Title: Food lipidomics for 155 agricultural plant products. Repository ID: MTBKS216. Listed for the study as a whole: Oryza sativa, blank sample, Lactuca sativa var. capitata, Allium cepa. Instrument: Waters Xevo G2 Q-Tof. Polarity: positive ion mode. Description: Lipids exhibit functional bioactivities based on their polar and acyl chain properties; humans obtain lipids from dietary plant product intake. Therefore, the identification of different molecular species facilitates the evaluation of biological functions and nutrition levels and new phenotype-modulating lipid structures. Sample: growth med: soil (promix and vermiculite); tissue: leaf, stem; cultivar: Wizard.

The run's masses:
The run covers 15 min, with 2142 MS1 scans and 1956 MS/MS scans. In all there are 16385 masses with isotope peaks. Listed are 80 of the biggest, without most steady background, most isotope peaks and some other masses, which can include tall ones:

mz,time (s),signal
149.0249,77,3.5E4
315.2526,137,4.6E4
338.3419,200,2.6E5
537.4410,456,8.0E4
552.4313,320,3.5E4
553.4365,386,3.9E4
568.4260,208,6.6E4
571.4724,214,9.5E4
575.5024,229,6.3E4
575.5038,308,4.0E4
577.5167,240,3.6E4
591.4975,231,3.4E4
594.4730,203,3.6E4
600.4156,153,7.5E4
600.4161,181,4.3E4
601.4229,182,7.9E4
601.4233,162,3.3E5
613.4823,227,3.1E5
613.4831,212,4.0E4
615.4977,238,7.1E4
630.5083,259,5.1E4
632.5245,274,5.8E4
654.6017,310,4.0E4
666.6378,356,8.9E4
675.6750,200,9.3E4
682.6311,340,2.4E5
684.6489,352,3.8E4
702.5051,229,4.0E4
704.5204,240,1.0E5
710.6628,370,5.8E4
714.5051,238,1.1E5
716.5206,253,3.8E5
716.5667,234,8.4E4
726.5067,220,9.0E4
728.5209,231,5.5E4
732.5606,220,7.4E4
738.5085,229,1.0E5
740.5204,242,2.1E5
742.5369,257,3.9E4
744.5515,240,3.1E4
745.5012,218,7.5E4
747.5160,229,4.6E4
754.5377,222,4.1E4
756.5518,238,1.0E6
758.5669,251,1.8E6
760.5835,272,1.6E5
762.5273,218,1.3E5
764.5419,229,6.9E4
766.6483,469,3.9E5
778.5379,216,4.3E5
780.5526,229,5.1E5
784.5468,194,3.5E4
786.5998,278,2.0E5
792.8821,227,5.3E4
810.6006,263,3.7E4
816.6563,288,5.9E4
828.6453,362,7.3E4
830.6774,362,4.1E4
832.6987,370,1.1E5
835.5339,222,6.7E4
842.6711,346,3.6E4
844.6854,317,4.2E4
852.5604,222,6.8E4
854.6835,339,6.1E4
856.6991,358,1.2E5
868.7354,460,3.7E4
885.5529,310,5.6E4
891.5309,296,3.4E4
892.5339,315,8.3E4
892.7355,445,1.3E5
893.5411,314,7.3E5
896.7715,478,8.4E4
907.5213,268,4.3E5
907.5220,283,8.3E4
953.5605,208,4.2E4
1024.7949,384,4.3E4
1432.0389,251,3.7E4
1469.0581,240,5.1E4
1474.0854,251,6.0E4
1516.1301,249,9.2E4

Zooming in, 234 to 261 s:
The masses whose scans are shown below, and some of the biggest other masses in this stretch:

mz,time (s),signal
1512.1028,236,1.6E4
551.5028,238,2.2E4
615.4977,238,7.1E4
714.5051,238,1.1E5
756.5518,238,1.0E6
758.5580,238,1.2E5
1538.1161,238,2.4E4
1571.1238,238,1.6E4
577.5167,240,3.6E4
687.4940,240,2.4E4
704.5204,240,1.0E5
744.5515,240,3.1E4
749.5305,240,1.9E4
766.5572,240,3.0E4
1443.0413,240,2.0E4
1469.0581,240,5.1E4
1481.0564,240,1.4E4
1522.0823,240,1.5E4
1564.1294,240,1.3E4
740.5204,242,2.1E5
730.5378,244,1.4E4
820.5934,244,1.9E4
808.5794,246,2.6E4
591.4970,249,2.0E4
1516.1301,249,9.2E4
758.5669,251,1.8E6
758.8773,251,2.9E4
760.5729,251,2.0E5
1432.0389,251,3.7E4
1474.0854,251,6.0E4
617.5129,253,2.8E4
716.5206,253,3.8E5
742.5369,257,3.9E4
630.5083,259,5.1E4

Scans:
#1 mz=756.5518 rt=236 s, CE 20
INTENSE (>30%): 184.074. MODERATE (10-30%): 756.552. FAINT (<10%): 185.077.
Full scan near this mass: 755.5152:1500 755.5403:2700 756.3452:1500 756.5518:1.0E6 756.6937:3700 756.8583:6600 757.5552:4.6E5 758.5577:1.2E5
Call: Lipid: PC 34:3 (C42H78NO8P, [M+H]+). Sum composition; the individual chains are not resolved.

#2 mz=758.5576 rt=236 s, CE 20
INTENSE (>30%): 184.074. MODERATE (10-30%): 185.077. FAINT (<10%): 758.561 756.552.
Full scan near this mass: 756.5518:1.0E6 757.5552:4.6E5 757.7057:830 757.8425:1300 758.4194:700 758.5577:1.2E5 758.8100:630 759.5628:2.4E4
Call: Probably PC 34:2, C42H80NO8P, as [M+H]+. This scan alone may not settle the call.

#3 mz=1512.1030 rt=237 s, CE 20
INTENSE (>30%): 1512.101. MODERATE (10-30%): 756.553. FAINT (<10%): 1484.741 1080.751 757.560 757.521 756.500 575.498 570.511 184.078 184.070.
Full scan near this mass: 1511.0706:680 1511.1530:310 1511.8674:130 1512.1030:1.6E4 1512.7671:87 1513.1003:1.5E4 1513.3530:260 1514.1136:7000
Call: Appears at about the same time as scan 1, and together they fit one molecule, C42H78NO8P, as [M+H]+ there and [2M+H]+ here. That would make the ion C84H157N2O16P2+.

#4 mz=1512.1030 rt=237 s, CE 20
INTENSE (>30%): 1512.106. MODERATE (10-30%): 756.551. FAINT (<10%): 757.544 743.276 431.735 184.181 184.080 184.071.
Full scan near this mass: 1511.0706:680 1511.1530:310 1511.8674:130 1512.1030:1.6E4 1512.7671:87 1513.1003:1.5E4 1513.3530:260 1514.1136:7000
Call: Appears at about the same time as scan 1, and the two masses fit one molecule, C42H78NO8P, as [M+H]+ there and [2M+H]+ here. So this ion is probably C84H157N2O16P2+.

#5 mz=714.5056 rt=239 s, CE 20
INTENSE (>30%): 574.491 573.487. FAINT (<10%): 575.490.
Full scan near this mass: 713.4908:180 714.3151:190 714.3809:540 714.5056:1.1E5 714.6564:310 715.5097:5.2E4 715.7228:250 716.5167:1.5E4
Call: Level 3: PE 34:3 | C39H72NO8P | [M+H]+.
Peaks: 573.487: C37H65O4+

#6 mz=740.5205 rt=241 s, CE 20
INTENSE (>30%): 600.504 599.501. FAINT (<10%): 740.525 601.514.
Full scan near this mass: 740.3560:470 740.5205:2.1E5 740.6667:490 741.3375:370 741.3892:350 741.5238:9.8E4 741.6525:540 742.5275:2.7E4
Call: Fragments are those of a phosphatidylethanolamine. Mass fits PE 36:4, C41H74NO8P, as [M+H]+. Only the total of carbons and double bonds is known.
Peaks: 599.501: C39H67O4+; 740.525: precursor

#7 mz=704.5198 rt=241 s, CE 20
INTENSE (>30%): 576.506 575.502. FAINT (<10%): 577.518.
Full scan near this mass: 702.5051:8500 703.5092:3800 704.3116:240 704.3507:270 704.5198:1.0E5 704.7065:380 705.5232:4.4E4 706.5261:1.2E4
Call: Tentatively CCCCCC=CCC=CCCCCCCCC(=O)OC(COC(=O)CCCCCCCCCCCCCCC)COP(=O)(O)OC or a related isomer (C38H71O8P, [M+NH4]+). Class: Glycerophospholipids.
Peaks: 575.502: C37H67O4+; 577.518: C37H69O4+

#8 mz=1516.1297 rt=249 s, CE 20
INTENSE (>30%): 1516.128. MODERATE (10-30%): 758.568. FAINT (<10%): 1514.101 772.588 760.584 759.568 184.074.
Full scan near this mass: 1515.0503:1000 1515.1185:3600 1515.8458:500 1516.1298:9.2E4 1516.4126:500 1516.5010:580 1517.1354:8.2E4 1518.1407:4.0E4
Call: Ion formula C84H161N2O16P2+; adduct and structure open. Another ion of the same compound would help confirm this.

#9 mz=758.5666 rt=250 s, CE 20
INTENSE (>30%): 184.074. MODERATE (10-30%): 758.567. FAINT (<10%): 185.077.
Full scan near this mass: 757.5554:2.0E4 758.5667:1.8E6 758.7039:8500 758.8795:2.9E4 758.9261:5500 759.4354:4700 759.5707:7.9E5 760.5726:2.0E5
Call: PC 34:2, C42H80NO8P, [M+H]+; phosphatidylcholine by its class-specific fragments.

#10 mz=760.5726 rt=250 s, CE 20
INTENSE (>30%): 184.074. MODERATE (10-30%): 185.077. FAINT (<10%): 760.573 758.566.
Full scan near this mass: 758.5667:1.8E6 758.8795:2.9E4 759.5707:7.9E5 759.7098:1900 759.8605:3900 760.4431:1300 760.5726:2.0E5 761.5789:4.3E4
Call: Probably PC 34:2, C42H80NO8P, as [M+H]+. The selected precursor is its M+2 isotope peak.

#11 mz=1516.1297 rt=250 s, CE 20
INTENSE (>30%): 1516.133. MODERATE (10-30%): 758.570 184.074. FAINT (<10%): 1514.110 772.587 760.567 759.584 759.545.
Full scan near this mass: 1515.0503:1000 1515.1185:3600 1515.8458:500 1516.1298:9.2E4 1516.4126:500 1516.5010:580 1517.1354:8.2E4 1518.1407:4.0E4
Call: Elutes with scan 9, and the two masses fit one molecule, C42H80NO8P, as [M+H]+ there and [2M+H]+ here. So this ion is probably C84H161N2O16P2+.

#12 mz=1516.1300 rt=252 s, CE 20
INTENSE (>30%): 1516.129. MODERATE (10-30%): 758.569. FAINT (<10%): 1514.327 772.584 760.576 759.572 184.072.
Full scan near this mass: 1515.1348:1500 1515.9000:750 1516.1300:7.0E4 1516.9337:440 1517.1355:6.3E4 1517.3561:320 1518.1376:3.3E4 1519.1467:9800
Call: Elutes with scan 9, and the two masses fit one molecule, C42H80NO8P, as [M+H]+ there and [2M+H]+ here. The ion is then C84H161N2O16P2+.

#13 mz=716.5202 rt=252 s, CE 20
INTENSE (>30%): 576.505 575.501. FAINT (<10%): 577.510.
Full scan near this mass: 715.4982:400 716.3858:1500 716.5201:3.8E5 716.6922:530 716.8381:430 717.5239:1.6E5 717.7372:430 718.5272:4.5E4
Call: PE 34:2, C39H74NO8P, [M+H]+; phosphatidylethanolamine by its class-specific fragments. Only the total of carbons and double bonds is known.
Peaks: 575.501: C37H67O4+

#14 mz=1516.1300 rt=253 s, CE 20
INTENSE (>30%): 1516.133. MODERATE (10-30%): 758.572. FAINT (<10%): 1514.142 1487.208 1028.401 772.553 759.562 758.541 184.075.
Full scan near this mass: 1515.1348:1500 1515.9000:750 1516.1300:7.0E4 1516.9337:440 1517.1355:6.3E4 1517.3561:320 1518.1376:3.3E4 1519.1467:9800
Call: Elutes with scan 9, and the two masses fit one molecule, C42H80NO8P, as [M+H]+ there and [2M+H]+ here. The ion is then C84H161N2O16P2+.

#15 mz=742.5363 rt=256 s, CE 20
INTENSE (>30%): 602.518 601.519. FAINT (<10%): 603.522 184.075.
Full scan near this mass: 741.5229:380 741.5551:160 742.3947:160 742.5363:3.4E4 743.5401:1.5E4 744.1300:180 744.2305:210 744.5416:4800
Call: [M+H]+ of PE 36:3, C41H76NO8P (rule-based lipid annotation). Sum composition; the individual chains are not resolved.
Peaks: 601.519: C39H69O4+; 602.518: C38H68NO4+

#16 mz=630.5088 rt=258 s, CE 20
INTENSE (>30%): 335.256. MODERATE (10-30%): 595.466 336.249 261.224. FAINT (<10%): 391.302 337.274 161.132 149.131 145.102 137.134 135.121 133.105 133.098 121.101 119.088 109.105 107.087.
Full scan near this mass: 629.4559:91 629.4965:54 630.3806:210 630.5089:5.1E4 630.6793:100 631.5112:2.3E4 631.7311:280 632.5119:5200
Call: The fragments point to diacylglycerol: DG 18:3_18:3, C39H64O5, [M+NH4]+.
Peaks: 107.087: C8H11+; 137.134: C10H17+; 145.102: C11H13+; 149.131: C11H17+; 161.132: C12H17+; 261.224: C18H29O+; 335.256: C21H35O3+; 337.274: C21H37O3+; 595.466: C39H63O4+ (H2O + NH3 lost)

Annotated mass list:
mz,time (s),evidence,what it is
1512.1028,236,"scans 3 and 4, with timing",probably [2M+H]+ of the molecule that gives 756.5518 (PC 34:3)
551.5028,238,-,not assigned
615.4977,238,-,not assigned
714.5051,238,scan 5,"PE 34:3, C39H72NO8P [M+H]+"
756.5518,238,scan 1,"PC 34:3, C42H78NO8P [M+H]+"
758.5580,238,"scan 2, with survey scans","probably an isotope peak of 756.5518, and not the ion that its scan alone suggests"
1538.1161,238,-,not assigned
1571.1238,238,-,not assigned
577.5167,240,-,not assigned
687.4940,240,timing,probably [M+H]+ of the molecule that gives 704.5204 (C38H71O8P)
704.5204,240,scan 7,"tentatively CCCCCC=CCC=CCCCCCCCC(=O)OC(COC(=O)CCCCCCCCCCCCCCC)COP(=O)(O)OC or an isomer, C38H71O8P [M+NH4]+"
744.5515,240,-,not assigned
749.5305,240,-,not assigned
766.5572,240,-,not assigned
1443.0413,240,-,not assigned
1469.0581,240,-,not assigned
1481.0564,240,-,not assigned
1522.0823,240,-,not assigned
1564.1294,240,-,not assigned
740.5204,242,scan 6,"PE 36:4, C41H74NO8P [M+H]+"
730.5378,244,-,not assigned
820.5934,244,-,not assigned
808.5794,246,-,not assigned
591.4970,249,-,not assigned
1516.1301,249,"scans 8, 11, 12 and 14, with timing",probably [2M+H]+ of the molecule that gives 758.5669 (PC 34:2)
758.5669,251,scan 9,"PC 34:2, C42H80NO8P [M+H]+"
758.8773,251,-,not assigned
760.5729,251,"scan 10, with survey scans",probably an isotope peak of 758.5669
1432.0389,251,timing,probably [2M+H]+ of the molecule that gives 716.5206 (PE 34:2)
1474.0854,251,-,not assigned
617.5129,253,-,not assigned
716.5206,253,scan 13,"PE 34:2, C39H74NO8P [M+H]+"
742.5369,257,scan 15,"PE 36:3, C41H76NO8P [M+H]+"
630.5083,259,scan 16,"DG 18:3_18:3, C39H64O5 [M+NH4]+"

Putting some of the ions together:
- At 238 s, 2 masses probably come from one molecule, PC 34:3 (C42H78NO8P): 756.5518 [M+H]+ and 1512.1028 [2M+H]+.
- At 240 s, 2 masses probably come from one molecule, tentatively CCCCCC=CCC=CCCCCCCCC(=O)OC(COC(=O)CCCCCCCCCCCCCCC)COP(=O)(O)OC or an isomer (C38H71O8P): 704.5204 [M+NH4]+ and 687.4940 [M+H]+.
- At 251 s, 2 masses probably come from one molecule, PC 34:2 (C42H80NO8P): 758.5669 [M+H]+ and 1516.1301 [2M+H]+.
- At 253 s, 2 masses probably come from one molecule, PE 34:2 (C39H74NO8P): 716.5206 [M+H]+ and 1432.0389 [2M+H]+.